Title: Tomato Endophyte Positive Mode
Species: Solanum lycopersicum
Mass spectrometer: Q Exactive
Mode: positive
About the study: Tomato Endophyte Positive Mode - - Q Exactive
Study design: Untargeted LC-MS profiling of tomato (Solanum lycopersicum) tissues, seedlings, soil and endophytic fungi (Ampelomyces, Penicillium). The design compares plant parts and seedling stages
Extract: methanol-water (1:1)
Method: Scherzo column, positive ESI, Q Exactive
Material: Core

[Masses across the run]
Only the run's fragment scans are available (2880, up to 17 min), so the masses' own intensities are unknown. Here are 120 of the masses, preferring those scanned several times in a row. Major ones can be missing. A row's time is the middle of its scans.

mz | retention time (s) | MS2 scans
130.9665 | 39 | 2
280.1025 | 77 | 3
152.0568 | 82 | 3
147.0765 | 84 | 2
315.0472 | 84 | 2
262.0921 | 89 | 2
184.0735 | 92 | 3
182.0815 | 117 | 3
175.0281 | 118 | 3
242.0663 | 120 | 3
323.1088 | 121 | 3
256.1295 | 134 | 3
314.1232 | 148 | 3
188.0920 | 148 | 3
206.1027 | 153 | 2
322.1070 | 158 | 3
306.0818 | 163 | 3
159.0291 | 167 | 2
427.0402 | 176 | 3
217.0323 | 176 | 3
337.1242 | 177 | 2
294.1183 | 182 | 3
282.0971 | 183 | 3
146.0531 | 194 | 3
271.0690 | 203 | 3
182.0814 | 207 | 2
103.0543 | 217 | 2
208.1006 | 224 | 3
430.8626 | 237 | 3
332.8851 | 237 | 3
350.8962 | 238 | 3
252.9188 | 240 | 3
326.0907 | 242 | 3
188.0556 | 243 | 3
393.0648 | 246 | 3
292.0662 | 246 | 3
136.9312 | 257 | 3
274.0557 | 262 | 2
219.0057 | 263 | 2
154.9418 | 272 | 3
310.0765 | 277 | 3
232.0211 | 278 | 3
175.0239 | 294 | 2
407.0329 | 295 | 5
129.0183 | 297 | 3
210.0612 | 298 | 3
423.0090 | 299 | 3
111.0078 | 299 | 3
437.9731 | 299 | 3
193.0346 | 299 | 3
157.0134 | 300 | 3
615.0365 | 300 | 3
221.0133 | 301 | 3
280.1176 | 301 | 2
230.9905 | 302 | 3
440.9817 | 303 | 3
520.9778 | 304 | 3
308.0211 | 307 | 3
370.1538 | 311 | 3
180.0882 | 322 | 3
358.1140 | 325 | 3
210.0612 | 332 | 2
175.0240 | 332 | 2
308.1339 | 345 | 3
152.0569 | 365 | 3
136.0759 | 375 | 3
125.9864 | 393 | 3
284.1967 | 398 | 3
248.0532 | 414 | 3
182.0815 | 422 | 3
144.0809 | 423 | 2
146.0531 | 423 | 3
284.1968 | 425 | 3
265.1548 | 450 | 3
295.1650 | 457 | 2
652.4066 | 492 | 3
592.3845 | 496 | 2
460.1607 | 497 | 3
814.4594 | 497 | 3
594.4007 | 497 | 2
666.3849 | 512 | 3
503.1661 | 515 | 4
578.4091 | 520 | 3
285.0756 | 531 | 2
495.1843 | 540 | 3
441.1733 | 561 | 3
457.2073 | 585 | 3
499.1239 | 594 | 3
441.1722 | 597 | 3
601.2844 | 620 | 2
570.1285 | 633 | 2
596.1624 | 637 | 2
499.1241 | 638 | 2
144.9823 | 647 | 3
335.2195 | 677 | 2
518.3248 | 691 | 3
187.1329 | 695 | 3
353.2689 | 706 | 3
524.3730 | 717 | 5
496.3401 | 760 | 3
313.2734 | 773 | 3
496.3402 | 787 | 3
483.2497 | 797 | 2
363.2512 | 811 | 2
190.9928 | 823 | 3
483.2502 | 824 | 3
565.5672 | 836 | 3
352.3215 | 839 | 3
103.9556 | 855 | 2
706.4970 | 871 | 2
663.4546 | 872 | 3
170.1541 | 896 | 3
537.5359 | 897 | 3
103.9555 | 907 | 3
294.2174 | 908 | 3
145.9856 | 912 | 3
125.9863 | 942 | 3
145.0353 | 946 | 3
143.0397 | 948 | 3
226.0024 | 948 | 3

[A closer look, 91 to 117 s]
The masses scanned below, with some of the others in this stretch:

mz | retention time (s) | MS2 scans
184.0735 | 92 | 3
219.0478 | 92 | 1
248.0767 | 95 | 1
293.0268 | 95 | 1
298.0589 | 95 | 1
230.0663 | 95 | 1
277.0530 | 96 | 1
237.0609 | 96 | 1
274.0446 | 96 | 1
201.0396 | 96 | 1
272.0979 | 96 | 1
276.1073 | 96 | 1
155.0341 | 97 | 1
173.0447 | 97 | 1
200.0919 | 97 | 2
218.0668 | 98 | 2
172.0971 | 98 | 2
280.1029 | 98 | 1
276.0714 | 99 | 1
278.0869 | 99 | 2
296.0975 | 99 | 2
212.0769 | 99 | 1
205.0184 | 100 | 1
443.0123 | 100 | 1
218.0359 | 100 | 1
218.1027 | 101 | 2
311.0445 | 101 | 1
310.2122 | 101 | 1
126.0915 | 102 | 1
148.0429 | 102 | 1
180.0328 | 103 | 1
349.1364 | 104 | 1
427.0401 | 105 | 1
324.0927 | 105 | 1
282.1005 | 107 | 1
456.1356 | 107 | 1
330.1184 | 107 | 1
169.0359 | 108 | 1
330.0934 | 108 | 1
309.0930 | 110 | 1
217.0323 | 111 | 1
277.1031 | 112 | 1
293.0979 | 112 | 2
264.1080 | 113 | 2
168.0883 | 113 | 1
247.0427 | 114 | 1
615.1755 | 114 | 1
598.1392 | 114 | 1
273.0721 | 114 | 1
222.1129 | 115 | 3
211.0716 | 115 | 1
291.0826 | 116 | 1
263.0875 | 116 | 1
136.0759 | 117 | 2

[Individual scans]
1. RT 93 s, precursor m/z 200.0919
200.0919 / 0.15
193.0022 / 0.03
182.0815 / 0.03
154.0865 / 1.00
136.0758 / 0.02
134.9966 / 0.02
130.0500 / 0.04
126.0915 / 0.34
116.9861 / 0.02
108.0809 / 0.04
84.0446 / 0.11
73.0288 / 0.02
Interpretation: Ion formula C9H14NO4+; adduct and structure open. Likely class: Carboxylic acids and derivatives.
Annotated peaks: 84.0446 C4H6NO+; 108.0809 C7H10N+ (loss of C2H4O4); 126.0915 C7H12NO+ (loss of C2H2O3); 154.0865 C8H12NO2+ (loss of CH2O2); 200.0919 precursor

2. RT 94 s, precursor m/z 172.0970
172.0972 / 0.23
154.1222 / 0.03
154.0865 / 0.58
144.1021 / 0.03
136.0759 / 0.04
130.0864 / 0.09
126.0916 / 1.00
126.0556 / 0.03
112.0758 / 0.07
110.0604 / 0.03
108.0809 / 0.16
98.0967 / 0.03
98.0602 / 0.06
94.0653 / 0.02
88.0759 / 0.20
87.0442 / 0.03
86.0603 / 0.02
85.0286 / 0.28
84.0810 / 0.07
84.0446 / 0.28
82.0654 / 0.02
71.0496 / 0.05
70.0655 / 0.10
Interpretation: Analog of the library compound (CCCNC(CCC(=O)O)C(=O)O); mass difference -18.0106, -H2O. That gives C8H14NO3+. Treat the relationship as a lead only.
Annotated peaks: 84.0446 C4H6NO+ (loss of C4H8O2); 85.0286 C4H5O2+ (loss of C4H9NO); 98.0967 C6H12N+ (loss of C2H2O3); 108.0809 C7H10N+ (loss of CH2O2 + H2O); 112.0758 C6H10NO+ (loss of C2H4O2); 126.0916 C7H12NO+ (loss of CH2O2); 130.0864 C6H12NO2+ (loss of C2H2O); 144.1021 C7H14NO2+ (loss of CO); 154.0865 C8H12NO2+ (loss of H2O); 172.0972 precursor

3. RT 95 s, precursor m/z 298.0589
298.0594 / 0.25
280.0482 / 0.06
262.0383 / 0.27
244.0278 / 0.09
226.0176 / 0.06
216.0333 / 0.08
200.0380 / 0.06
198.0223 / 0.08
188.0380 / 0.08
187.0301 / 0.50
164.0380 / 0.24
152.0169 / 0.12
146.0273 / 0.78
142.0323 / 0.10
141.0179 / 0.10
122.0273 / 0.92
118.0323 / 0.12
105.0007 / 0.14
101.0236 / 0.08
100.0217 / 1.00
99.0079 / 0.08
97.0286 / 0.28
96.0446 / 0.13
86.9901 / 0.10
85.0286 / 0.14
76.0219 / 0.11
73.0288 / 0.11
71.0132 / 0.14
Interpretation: Tentative composition C9H16NO8S+.
Ranked candidates for C9H15NO8S [M+H]+: O=C(O)C(CS)NC1OC(C(=O)O)C(O)C(O)C1O (in silico) (0.08); O=C(O)C(CS)NC(=O)C1OC(O)C(O)C(O)C1O (in silico) (0.03); none of these (0.89)
Annotated peaks: 71.0132 C3H3O2+; 73.0288 C3H5O2+; 76.0219 C2H6NS+; 85.0286 C4H5O2+; 86.9901 C3H3OS+; 96.0446 C5H6NO+; 97.0286 C5H5O2+; 99.0079 C4H3O3+; 100.0217 C4H6NS+; 105.0007 C3H5O2S+; 118.0323 C4H8NOS+; 122.0273 C3H8NO2S+; 141.0179 C6H5O4+; 142.0323 C6H8NOS+; 146.0273 C5H8NO2S+; 152.0169 C7H6NOS+; 164.0380 C5H10NO3S+; 187.0301 C7H9NO3S+•; 188.0380 C7H10NO3S+; 198.0223 C8H8NO3S+; 200.0380 C8H10NO3S+; 216.0333 C8H10NO4S+; 226.0176 C9H8NO4S+; 244.0278 C9H10NO5S+ (loss of 3 H2O); 262.0383 C9H12NO6S+ (loss of 2 H2O); 280.0482 C9H14NO7S+ (loss of H2O); 298.0594 precursor

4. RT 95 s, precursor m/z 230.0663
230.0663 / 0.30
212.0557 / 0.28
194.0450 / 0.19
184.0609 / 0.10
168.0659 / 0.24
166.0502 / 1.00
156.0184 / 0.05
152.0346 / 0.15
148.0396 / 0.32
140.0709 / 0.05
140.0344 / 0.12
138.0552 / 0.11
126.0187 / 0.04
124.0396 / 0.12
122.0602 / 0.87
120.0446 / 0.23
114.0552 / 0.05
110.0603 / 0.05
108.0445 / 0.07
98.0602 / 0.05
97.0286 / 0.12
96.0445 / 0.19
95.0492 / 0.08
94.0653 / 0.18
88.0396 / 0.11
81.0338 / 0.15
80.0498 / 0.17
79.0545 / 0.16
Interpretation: Ion formula C9H12NO6+; adduct and structure open.
Annotated peaks: 79.0545 C6H7+; 80.0498 C5H6N+; 81.0338 C5H5O+; 88.0396 C3H6NO2+; 94.0653 C6H8N+; 95.0492 C6H7O+; 96.0445 C5H6NO+; 97.0286 C5H5O2+; 98.0602 C5H8NO+; 108.0445 C6H6NO+; 110.0603 C6H8NO+; 114.0552 C5H8NO2+; 120.0446 C7H6NO+; 122.0602 C7H8NO+; 124.0396 C6H6NO2+; 126.0187 C5H4NO3+; 138.0552 C7H8NO2+ (loss of C2H4O4); 140.0344 C6H6NO3+ (loss of C3H6O3); 140.0709 C7H10NO2+ (loss of C2H2O4); 148.0396 C8H6NO2+; 152.0346 C7H6NO3+ (loss of C2H6O3); 166.0502 C8H8NO3+ (loss of CH2O2 + H2O); 168.0659 C8H10NO3+ (loss of CH2O3); 184.0609 C8H10NO4+ (loss of CH2O2); 194.0450 C9H8NO4+ (loss of 2 H2O); 212.0557 C9H10NO5+ (loss of H2O); 230.0663 precursor

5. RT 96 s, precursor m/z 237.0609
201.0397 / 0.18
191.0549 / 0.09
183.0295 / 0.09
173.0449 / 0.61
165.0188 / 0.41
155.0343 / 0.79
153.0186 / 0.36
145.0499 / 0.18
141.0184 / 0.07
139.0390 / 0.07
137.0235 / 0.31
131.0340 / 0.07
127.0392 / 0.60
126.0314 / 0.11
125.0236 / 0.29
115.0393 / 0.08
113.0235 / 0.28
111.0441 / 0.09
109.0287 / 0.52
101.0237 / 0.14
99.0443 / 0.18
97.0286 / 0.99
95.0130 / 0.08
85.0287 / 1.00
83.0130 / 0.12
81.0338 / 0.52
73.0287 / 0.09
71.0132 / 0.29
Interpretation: Ion formula C8H13O8+; adduct and structure open.
Annotated peaks: 71.0132 C3H3O2+; 73.0287 C3H5O2+; 81.0338 C5H5O+; 83.0130 C4H3O2+; 85.0287 C4H5O2+; 95.0130 C5H3O2+; 97.0286 C5H5O2+; 99.0443 C5H7O2+; 101.0237 C4H5O3+; 109.0287 C6H5O2+; 111.0441 C6H7O2+; 113.0235 C5H5O3+; 115.0393 C5H7O3+; 125.0236 C6H5O3+; 126.0314 C6H6O3+•; 127.0392 C6H7O3+; 131.0340 C5H7O4+; 137.0235 C7H5O3+; 139.0390 C7H7O3+; 141.0184 C6H5O4+; 145.0499 C6H9O4+ (loss of C2H4O4); 153.0186 C7H5O4+; 155.0343 C7H7O4+; 165.0188 C8H5O4+; 173.0449 C7H9O5+ (loss of CH2O2 + H2O); 183.0295 C8H7O5+ (loss of 3 H2O); 191.0549 C7H11O6+ (loss of CH2O2); 201.0397 C8H9O6+ (loss of 2 H2O)

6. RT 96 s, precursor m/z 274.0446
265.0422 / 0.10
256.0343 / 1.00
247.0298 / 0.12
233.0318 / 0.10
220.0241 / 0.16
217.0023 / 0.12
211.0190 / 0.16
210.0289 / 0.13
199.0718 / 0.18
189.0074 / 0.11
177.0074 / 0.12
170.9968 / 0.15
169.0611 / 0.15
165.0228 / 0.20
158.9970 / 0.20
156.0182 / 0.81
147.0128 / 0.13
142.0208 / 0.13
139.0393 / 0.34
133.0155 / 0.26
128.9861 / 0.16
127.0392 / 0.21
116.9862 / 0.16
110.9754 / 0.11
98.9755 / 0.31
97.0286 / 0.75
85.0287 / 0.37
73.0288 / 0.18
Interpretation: Likely calcium adduct ion: CaC6H15N2O6Na+.

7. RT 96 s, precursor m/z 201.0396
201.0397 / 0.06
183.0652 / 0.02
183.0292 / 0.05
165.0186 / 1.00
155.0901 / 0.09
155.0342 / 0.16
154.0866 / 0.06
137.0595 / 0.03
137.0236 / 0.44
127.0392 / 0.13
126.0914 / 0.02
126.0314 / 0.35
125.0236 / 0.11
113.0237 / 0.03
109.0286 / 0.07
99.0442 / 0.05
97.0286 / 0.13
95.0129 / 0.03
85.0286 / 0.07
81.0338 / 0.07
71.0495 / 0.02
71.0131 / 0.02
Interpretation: Ion formula C8H9O6+; adduct and structure open. Likely class: Pyrans.
Annotated peaks: 81.0338 C5H5O+; 85.0286 C4H5O2+; 97.0286 C5H5O2+; 99.0442 C5H7O2+; 109.0286 C6H5O2+ (loss of C2H4O4); 125.0236 C6H5O3+ (loss of C2H4O3); 126.0314 C6H6O3+•; 127.0392 C6H7O3+ (loss of C2H2O3); 137.0236 C7H5O3+ (loss of CH2O2 + H2O); 155.0342 C7H7O4+ (loss of CH2O2); 165.0186 C8H5O4+ (loss of 2 H2O); 183.0292 C8H7O5+ (loss of H2O); 201.0397 precursor

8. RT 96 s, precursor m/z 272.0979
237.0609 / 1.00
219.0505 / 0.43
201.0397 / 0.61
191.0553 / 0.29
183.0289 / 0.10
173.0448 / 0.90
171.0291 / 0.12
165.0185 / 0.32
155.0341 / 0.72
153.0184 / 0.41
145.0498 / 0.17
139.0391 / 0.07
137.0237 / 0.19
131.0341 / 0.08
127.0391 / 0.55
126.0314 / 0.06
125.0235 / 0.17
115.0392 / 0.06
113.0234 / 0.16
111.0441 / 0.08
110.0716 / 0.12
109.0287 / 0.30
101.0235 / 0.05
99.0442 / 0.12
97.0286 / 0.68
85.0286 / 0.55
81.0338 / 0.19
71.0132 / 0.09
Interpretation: C8H18NO9+; most likely C8H14O9 as [M+NH4]+. No structure assigned.
Annotated peaks: 71.0132 C3H3O2+; 81.0338 C5H5O+; 85.0286 C4H5O2+; 97.0286 C5H5O2+; 99.0442 C5H7O2+; 101.0235 C4H5O3+; 109.0287 C6H5O2+; 111.0441 C6H7O2+; 113.0234 C5H5O3+; 115.0392 C5H7O3+; 125.0235 C6H5O3+; 127.0391 C6H7O3+; 131.0341 C5H7O4+; 137.0237 C7H5O3+; 139.0391 C7H7O3+; 145.0498 C6H9O4+; 153.0184 C7H5O4+; 155.0341 C7H7O4+; 171.0291 C7H7O5+; 173.0448 C7H9O5+; 183.0289 C8H7O5+; 191.0553 C7H11O6+; 201.0397 C8H9O6+; 219.0505 C8H11O7+ (loss of 2 H2O + NH3); 237.0609 C8H13O8+ (loss of H2O + NH3)

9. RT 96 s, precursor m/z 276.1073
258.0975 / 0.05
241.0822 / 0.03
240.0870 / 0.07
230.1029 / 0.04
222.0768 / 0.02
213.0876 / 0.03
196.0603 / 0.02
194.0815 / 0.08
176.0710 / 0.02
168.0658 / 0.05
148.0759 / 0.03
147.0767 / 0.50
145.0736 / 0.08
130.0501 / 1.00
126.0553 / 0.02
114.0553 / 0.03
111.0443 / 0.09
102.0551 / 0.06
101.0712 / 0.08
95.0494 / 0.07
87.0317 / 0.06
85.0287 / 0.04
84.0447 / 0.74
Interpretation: Tentative composition C11H18NO7+. Another ion of the same compound would help confirm this.
Annotated peaks: 84.0447 C4H6NO+; 95.0494 C6H7O+; 102.0551 C4H8NO2+; 111.0443 C6H7O2+; 130.0501 C5H8NO3+; 168.0658 C8H10NO3+; 194.0815 C10H12NO3+; 230.1029 C10H16NO5+ (loss of CH2O2); 240.0870 C11H14NO5+ (loss of 2 H2O); 258.0975 C11H16NO6+ (loss of H2O)

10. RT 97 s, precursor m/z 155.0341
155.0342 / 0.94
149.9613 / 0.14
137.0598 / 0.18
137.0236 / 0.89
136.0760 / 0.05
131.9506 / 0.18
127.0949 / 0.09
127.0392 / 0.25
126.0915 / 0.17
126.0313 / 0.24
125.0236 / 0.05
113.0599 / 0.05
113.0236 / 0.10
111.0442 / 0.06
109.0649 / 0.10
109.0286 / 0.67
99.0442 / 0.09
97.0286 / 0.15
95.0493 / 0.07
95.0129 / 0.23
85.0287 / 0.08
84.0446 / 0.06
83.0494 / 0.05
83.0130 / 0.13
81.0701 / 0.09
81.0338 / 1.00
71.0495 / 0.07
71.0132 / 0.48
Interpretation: Ion formula C7H7O4+; adduct and structure open. Possibly formed in the source.
Annotated peaks: 71.0132 C3H3O2+ (loss of C4H4O2); 71.0495 C4H7O+ (loss of C3O3); 81.0338 C5H5O+ (loss of C2H2O3); 83.0130 C4H3O2+ (loss of C3H4O2); 83.0494 C5H7O+ (loss of C2O3); 85.0287 C4H5O2+ (loss of C3H2O2); 95.0129 C5H3O2+ (loss of C2H4O2); 97.0286 C5H5O2+ (loss of C2H2O2); 99.0442 C5H7O2+ (loss of C2O2); 109.0286 C6H5O2+ (loss of CH2O2); 111.0442 C6H7O2+ (loss of CO2); 113.0236 C5H5O3+ (loss of C2H2O); 125.0236 C6H5O3+ (loss of CH2O); 126.0313 C6H6O3+•; 127.0392 C6H7O3+ (loss of CO); 137.0236 C7H5O3+ (loss of H2O); 155.0342 precursor

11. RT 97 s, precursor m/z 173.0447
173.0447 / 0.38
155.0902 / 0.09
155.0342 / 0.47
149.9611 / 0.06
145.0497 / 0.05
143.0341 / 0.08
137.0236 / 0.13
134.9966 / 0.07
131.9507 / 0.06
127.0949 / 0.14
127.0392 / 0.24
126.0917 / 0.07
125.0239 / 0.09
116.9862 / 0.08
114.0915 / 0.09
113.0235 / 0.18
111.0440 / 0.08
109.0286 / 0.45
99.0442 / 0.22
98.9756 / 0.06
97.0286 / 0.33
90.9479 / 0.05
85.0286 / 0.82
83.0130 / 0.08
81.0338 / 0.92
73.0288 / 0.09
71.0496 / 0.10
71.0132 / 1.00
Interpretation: Ion formula C7H9O5+; adduct and structure open.
Annotated peaks: 71.0132 C3H3O2+; 71.0496 C4H7O+; 73.0288 C3H5O2+; 81.0338 C5H5O+ (loss of C2H4O4); 83.0130 C4H3O2+ (loss of C3H6O3); 85.0286 C4H5O2+ (loss of C3H4O3); 97.0286 C5H5O2+ (loss of C2H4O3); 99.0442 C5H7O2+ (loss of C2H2O3); 109.0286 C6H5O2+ (loss of CH2O2 + H2O); 111.0440 C6H7O2+ (loss of CH2O3); 113.0235 C5H5O3+ (loss of C2H4O2); 125.0239 C6H5O3+ (loss of CH4O2); 127.0392 C6H7O3+ (loss of CH2O2); 137.0236 C7H5O3+ (loss of 2 H2O); 143.0341 C6H7O4+ (loss of CH2O); 145.0497 C6H9O4+ (loss of CO); 155.0342 C7H7O4+ (loss of H2O); 173.0447 precursor

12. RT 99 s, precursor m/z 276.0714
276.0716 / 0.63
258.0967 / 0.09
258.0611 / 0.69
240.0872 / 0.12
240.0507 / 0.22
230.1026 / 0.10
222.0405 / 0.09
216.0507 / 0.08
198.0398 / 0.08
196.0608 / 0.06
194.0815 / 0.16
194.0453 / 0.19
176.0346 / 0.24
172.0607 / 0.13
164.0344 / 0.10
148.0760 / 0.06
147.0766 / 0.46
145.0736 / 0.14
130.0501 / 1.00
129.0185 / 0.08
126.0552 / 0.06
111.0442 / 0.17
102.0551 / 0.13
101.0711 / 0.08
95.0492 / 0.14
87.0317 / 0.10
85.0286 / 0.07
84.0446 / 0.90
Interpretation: Tentative composition C10H14NO8+.
Annotated peaks: 84.0446 C4H6NO+; 85.0286 C4H5O2+; 95.0492 C6H7O+; 102.0551 C4H8NO2+; 111.0442 C6H7O2+; 126.0552 C6H8NO2+; 129.0185 C5H5O4+; 130.0501 C5H8NO3+; 164.0344 C8H6NO3+; 172.0607 C7H10NO4+; 176.0346 C9H6NO3+; 194.0453 C9H8NO4+; 196.0608 C9H10NO4+ (loss of CH4O4); 198.0398 C8H8NO5+ (loss of C2H6O3); 216.0507 C8H10NO6+ (loss of C2H4O2); 222.0405 C10H8NO5+ (loss of 3 H2O); 240.0507 C10H10NO6+ (loss of 2 H2O); 258.0611 C10H12NO7+ (loss of H2O); 276.0716 precursor

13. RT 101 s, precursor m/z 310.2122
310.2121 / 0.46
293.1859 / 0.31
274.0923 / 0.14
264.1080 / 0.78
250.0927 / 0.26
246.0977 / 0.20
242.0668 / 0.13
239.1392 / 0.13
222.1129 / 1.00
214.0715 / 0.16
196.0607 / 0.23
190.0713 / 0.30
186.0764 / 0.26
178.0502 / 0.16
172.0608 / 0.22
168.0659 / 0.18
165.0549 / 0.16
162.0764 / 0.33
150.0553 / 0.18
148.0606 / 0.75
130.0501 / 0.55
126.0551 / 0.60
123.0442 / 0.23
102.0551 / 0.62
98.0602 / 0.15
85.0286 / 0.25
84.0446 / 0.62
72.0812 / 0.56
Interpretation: C16H28N3O3+; most likely C16H27N3O3 as [M+H]+. No structure assigned.
Ranked candidates for C16H27N3O3 [M+H]+: NCCCCNCCCNC(=O)CCc1ccc(O)c(O)c1 (0.23); NCCCNCCCCNC(=O)CCc1ccc(O)c(O)c1 (0.15); none of these (0.62)
Annotated peaks: 72.0812 C4H10N+; 84.0446 C4H6NO+; 85.0286 C4H5O2+; 98.0602 C5H8NO+; 102.0551 C4H8NO2+; 123.0442 C7H7O2+; 126.0551 C6H8NO2+; 130.0501 C5H8NO3+; 150.0553 C8H8NO2+; 165.0549 C9H9O3+; 168.0659 C8H10NO3+; 222.1129 C12H16NO3+ (loss of C4H12N2); 239.1392 C12H19N2O3+ (loss of C4H9N); 293.1859 C16H25N2O3+ (loss of NH3); 310.2121 precursor

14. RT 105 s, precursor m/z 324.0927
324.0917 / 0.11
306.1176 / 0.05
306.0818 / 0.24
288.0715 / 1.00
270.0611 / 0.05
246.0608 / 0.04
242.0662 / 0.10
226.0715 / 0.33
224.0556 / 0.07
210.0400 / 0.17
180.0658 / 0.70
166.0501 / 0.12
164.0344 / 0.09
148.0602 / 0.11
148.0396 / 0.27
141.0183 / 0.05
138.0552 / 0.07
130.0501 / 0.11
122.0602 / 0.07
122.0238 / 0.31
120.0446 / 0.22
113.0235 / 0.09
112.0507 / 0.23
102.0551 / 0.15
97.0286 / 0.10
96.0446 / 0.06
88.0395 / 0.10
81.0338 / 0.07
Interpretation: Tentative composition C11H18NO10+. This scan alone may not settle the call.
Annotated peaks: 81.0338 C5H5O+; 88.0395 C3H6NO2+; 96.0446 C5H6NO+; 97.0286 C5H5O2+; 102.0551 C4H8NO2+; 113.0235 C5H5O3+; 120.0446 C7H6NO+; 122.0238 C6H4NO2+; 122.0602 C7H8NO+; 130.0501 C5H8NO3+; 138.0552 C7H8NO2+; 141.0183 C6H5O4+; 148.0396 C8H6NO2+; 148.0602 C5H10NO4+; 164.0344 C8H6NO3+; 166.0501 C8H8NO3+; 180.0658 C9H10NO3+; 210.0400 C9H8NO5+; 224.0556 C10H10NO5+; 226.0715 C10H12NO5+; 242.0662 C10H12NO6+; 246.0608 C9H12NO7+ (loss of C2H6O3); 270.0611 C11H12NO7+ (loss of 3 H2O); 288.0715 C11H14NO8+ (loss of 2 H2O); 306.0818 C11H16NO9+ (loss of H2O); 324.0917 precursor

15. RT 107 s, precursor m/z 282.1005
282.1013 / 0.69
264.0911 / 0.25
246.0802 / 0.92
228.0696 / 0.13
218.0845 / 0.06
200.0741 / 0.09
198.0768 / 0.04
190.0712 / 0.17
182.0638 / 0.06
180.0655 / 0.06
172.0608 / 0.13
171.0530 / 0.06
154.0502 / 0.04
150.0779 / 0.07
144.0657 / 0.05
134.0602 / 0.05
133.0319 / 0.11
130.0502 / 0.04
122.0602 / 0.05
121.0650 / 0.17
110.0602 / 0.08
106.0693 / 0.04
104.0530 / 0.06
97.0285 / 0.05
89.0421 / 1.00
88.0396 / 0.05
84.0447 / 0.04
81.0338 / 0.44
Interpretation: Tentative composition C10H20NO6S+.
Ranked candidates for C10H19NO6S [M+H]+: CSCCCNC(=O)C1OC(O)C(O)C(O)C1O (in silico) (0.12); none of these (0.88)
Annotated peaks: 81.0338 C5H5O+; 84.0447 C4H6NO+; 88.0396 C3H6NO2+; 89.0421 C4H9S+; 97.0285 C5H5O2+; 104.0530 C4H10NS+; 106.0693 C4H12NS+; 110.0602 C6H8NO+; 121.0650 C8H9O+; 122.0602 C7H8NO+; 130.0502 C5H8NO3+; 133.0319 C5H9O2S+; 134.0602 C8H8NO+; 144.0657 C6H10NO3+; 154.0502 C7H8NO3+; 172.0608 C7H10NO4+; 180.0655 C9H10NO3+; 182.0638 C9H12NOS+; 190.0712 C7H12NO5+ (loss of C3H8OS); 198.0768 C9H12NO4+; 200.0741 C9H14NO2S+; 218.0845 C9H16NO3S+ (loss of CH2O2 + H2O); 228.0696 C10H14NO3S+ (loss of 3 H2O); 246.0802 C10H16NO4S+ (loss of 2 H2O); 264.0911 C10H18NO5S+ (loss of H2O); 282.1013 precursor

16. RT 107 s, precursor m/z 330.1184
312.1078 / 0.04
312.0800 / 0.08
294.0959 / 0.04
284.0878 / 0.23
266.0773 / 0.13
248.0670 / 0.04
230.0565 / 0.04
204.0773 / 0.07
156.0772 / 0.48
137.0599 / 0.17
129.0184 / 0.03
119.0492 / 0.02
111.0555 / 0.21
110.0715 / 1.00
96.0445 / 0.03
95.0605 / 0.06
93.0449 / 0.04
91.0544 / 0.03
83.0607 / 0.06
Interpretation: Small ions: 111.0555 C5H7N2O+, 110.0715 C5H8N3+, 95.0605 C5H7N2+, 83.0607 C4H7N2+.

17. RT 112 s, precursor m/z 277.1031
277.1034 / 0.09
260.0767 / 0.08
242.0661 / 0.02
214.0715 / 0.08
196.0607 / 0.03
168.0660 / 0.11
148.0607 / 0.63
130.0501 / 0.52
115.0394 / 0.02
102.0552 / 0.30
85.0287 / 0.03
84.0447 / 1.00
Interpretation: Neutral formula C10H16N2O7 ([M+H]+); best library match .gamma.-Glutamyl-L-glutamic Acid, SMILES NC(CCC(=O)NC(CCC(=O)O)C(=O)O)C(=O)O. Class: Carboxylic acids and derivatives.
Annotated peaks: 84.0447 C4H6NO+; 85.0287 C4H5O2+; 102.0552 C4H8NO2+ (piece *CCC(N)C(=O)O); 130.0501 C5H8NO3+ (piece *C(=O)CCC(N)C(=O)O); 148.0607 C5H10NO4+ (piece *NC(CCC(=O)O)C(=O)O); 168.0660 C8H10NO3+; 196.0607 C9H10NO4+; 214.0715 C9H12NO5+ (loss of CH5NO2); 242.0661 C10H12NO6+ (loss of H2O + NH3); 260.0767 C10H14NO7+ (loss of NH3); 277.1034 precursor

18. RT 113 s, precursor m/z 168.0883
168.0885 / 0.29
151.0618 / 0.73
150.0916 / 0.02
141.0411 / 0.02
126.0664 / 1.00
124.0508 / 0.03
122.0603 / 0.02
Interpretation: C6H10N5O+; most likely C6H9N5O as [M+H]+. No structure assigned. Likely class: Diazines.
Annotated peaks: 126.0664 C5H8N3O+ (loss of CH2N2); 151.0618 C6H7N4O+ (loss of NH3); 168.0885 precursor

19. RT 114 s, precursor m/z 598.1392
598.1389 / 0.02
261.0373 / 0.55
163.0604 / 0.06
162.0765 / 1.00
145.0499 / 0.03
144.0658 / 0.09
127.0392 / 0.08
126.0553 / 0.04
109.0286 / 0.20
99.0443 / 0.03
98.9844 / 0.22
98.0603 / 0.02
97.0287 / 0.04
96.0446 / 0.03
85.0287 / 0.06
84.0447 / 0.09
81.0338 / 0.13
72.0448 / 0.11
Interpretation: Ion formula C18H33NO19P+; adduct and structure open. Likely class: Organooxygen compounds.
Annotated peaks: 72.0448 C3H6NO+; 81.0338 C5H5O+; 84.0447 C4H6NO+; 85.0287 C4H5O2+; 98.9844 H4O4P+; 109.0286 C6H5O2+; 127.0392 C6H7O3+; 144.0658 C6H10NO3+; 162.0765 C6H12NO4+; 163.0604 C6H11O5+; 261.0373 C6H14O9P+; 598.1389 precursor

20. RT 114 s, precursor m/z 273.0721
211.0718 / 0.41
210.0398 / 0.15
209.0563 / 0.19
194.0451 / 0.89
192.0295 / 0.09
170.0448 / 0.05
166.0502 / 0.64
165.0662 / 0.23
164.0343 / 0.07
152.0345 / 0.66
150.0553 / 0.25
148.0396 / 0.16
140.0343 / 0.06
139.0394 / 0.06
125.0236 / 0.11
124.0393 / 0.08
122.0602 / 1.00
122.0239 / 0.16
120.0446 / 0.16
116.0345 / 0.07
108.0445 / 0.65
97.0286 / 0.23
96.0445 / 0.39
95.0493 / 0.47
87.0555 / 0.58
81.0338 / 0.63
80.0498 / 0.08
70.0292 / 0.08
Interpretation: Ion formula C10H13N2O7+; adduct and structure open.
Annotated peaks: 70.0292 C3H4NO+; 80.0498 C5H6N+; 81.0338 C5H5O+; 87.0555 C3H7N2O+; 95.0493 C6H7O+; 96.0445 C5H6NO+; 97.0286 C5H5O2+; 108.0445 C6H6NO+; 116.0345 C4H6NO3+; 120.0446 C7H6NO+; 122.0239 C6H4NO2+; 122.0602 C7H8NO+; 124.0393 C6H6NO2+; 125.0236 C6H5O3+; 139.0394 C7H7O3+; 140.0343 C6H6NO3+; 148.0396 C8H6NO2+; 150.0553 C8H8NO2+; 152.0345 C7H6NO3+; 164.0343 C8H6NO3+; 165.0662 C8H9N2O2+; 166.0502 C8H8NO3+; 170.0448 C7H8NO4+; 192.0295 C9H6NO4+; 194.0451 C9H8NO4+ (loss of CH5NO3); 209.0563 C9H9N2O4+ (loss of CH2O2 + H2O); 210.0398 C9H8NO5+ (loss of CH5NO2); 211.0718 C9H11N2O4+ (loss of CH2O3)

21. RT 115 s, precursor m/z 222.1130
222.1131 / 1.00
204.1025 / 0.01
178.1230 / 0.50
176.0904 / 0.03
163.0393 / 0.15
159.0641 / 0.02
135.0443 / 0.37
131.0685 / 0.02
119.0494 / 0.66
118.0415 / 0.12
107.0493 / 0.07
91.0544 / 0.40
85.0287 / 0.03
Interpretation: Ion formula C12H16NO3+; adduct and structure open.
Annotated peaks: 85.0287 C4H5O2+; 91.0544 C7H7+; 107.0493 C7H7O+; 118.0415 C8H6O+•; 119.0494 C8H7O+; 135.0443 C8H7O2+ (loss of C4H9NO); 163.0393 C9H7O3+ (loss of C3H9N); 178.1230 C11H16NO+ (loss of CO2); 222.1131 precursor

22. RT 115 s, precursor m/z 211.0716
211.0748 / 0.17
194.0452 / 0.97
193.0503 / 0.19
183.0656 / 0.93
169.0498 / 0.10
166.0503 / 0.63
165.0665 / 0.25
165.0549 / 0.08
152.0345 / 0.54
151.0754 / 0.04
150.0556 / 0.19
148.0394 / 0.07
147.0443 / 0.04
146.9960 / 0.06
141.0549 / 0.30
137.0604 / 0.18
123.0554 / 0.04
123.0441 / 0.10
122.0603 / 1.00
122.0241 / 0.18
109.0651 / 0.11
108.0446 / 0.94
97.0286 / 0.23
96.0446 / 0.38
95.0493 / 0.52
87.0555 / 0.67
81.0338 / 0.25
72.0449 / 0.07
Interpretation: Ion formula C9H11N2O4+; adduct and structure open. Likely class: Carboxylic acids and derivatives.
Annotated peaks: 72.0449 C3H6NO+; 81.0338 C5H5O+; 87.0555 C3H7N2O+; 95.0493 C6H7O+; 96.0446 C5H6NO+; 97.0286 C5H5O2+; 108.0446 C6H6NO+; 109.0651 C7H9O+; 122.0241 C6H4NO2+ (loss of C3H7NO2); 122.0603 C7H8NO+ (loss of C2H3NO3); 123.0441 C7H7O2+ (loss of C2H4N2O2); 137.0604 C8H9O2+ (loss of CH2N2O2); 141.0549 C7H9O3+ (loss of C2H2N2O); 148.0394 C8H6NO2+ (loss of CH5NO2); 150.0556 C8H8NO2+ (loss of CH3NO2); 152.0345 C7H6NO3+ (loss of C2H5NO); 165.0665 C8H9N2O2+ (loss of CH2O2); 166.0503 C8H8NO3+ (loss of CH3NO); 169.0498 C8H9O4+ (loss of CH2N2); 194.0452 C9H8NO4+ (loss of NH3)

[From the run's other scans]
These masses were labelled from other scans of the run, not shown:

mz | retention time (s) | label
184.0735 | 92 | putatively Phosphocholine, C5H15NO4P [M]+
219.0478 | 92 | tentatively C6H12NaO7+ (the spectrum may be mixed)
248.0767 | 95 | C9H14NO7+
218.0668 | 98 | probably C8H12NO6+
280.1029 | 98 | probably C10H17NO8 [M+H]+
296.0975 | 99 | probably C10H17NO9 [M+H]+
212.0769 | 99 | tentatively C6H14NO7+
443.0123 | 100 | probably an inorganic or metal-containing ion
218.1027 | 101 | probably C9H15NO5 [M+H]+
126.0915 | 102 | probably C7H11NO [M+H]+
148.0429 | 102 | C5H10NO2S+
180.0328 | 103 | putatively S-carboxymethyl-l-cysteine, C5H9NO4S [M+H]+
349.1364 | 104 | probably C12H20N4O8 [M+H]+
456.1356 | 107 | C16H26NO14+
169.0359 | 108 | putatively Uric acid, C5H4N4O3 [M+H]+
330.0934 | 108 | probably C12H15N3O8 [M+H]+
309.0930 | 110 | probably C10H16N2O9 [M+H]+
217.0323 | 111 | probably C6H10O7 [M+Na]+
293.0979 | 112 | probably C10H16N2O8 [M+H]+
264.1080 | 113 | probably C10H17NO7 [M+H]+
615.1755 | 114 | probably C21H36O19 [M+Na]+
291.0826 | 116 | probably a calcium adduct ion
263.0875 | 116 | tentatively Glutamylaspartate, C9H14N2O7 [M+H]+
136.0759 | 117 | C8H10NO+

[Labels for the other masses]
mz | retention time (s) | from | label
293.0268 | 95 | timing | probably [M+K]+ of the molecule that gives 272.0979 (C8H14O9)
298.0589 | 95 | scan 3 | tentatively C9H16NO8S+
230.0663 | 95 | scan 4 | C9H12NO6+
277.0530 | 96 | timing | probably [M+Na]+ of the molecule that gives 272.0979 (C8H14O9)
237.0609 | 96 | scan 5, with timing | probably [M+H-H2O]+ of the molecule that gives 272.0979 (C8H14O9)
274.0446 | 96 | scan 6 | probably a calcium adduct ion
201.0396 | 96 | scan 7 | C8H9O6+
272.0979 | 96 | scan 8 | probably C8H14O9 [M+NH4]+
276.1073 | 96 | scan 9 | tentatively C11H18NO7+
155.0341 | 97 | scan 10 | C7H7O4+
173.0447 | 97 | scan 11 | C7H9O5+
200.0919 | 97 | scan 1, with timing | probably [M+H-H2O]+ of the molecule that gives 218.1027 (C9H15NO5)
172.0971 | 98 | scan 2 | C8H14NO3+
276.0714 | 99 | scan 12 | tentatively C10H14NO8+
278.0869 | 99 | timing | probably [M+H-H2O]+ of the molecule that gives 296.0975 (C10H17NO9)
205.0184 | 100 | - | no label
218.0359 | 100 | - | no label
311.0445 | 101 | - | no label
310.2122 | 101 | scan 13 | probably C16H27N3O3 [M+H]+
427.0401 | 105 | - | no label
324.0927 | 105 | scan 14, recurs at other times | tentatively C11H18NO10+ (perhaps background, or a peak's tail)
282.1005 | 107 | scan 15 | tentatively C10H20NO6S+
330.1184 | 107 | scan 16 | no label
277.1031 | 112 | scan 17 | putatively .gamma.-Glutamyl-L-glutamic Acid, C10H16N2O7 [M+H]+
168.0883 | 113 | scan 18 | probably C6H9N5O [M+H]+
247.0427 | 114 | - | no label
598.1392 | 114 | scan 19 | C18H33NO19P+
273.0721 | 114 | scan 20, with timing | probably [M+H-2H2O]+ of the molecule that gives 309.0930 (C10H16N2O9)
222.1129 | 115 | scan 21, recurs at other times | C12H16NO3+ (perhaps background, or a peak's tail)
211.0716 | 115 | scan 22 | C9H11N2O4+

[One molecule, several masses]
- At 96 s, 4 masses probably come from one molecule, C8H14O9: 272.0979 [M+NH4]+, 277.0530 [M+Na]+, 293.0268 [M+K]+ and 237.0609 [M+H-H2O]+.
- At 99 s, 2 masses probably come from one molecule, C10H17NO9: 296.0975 [M+H]+ and 278.0869 [M+H-H2O]+.
- At 101 s, 2 masses probably come from one molecule, C9H15NO5: 218.1027 [M+H]+ and 200.0919 [M+H-H2O]+.
- At 110 s, 2 masses probably come from one molecule, C10H16N2O9: 309.0930 [M+H]+ and 273.0721 [M+H-2H2O]+.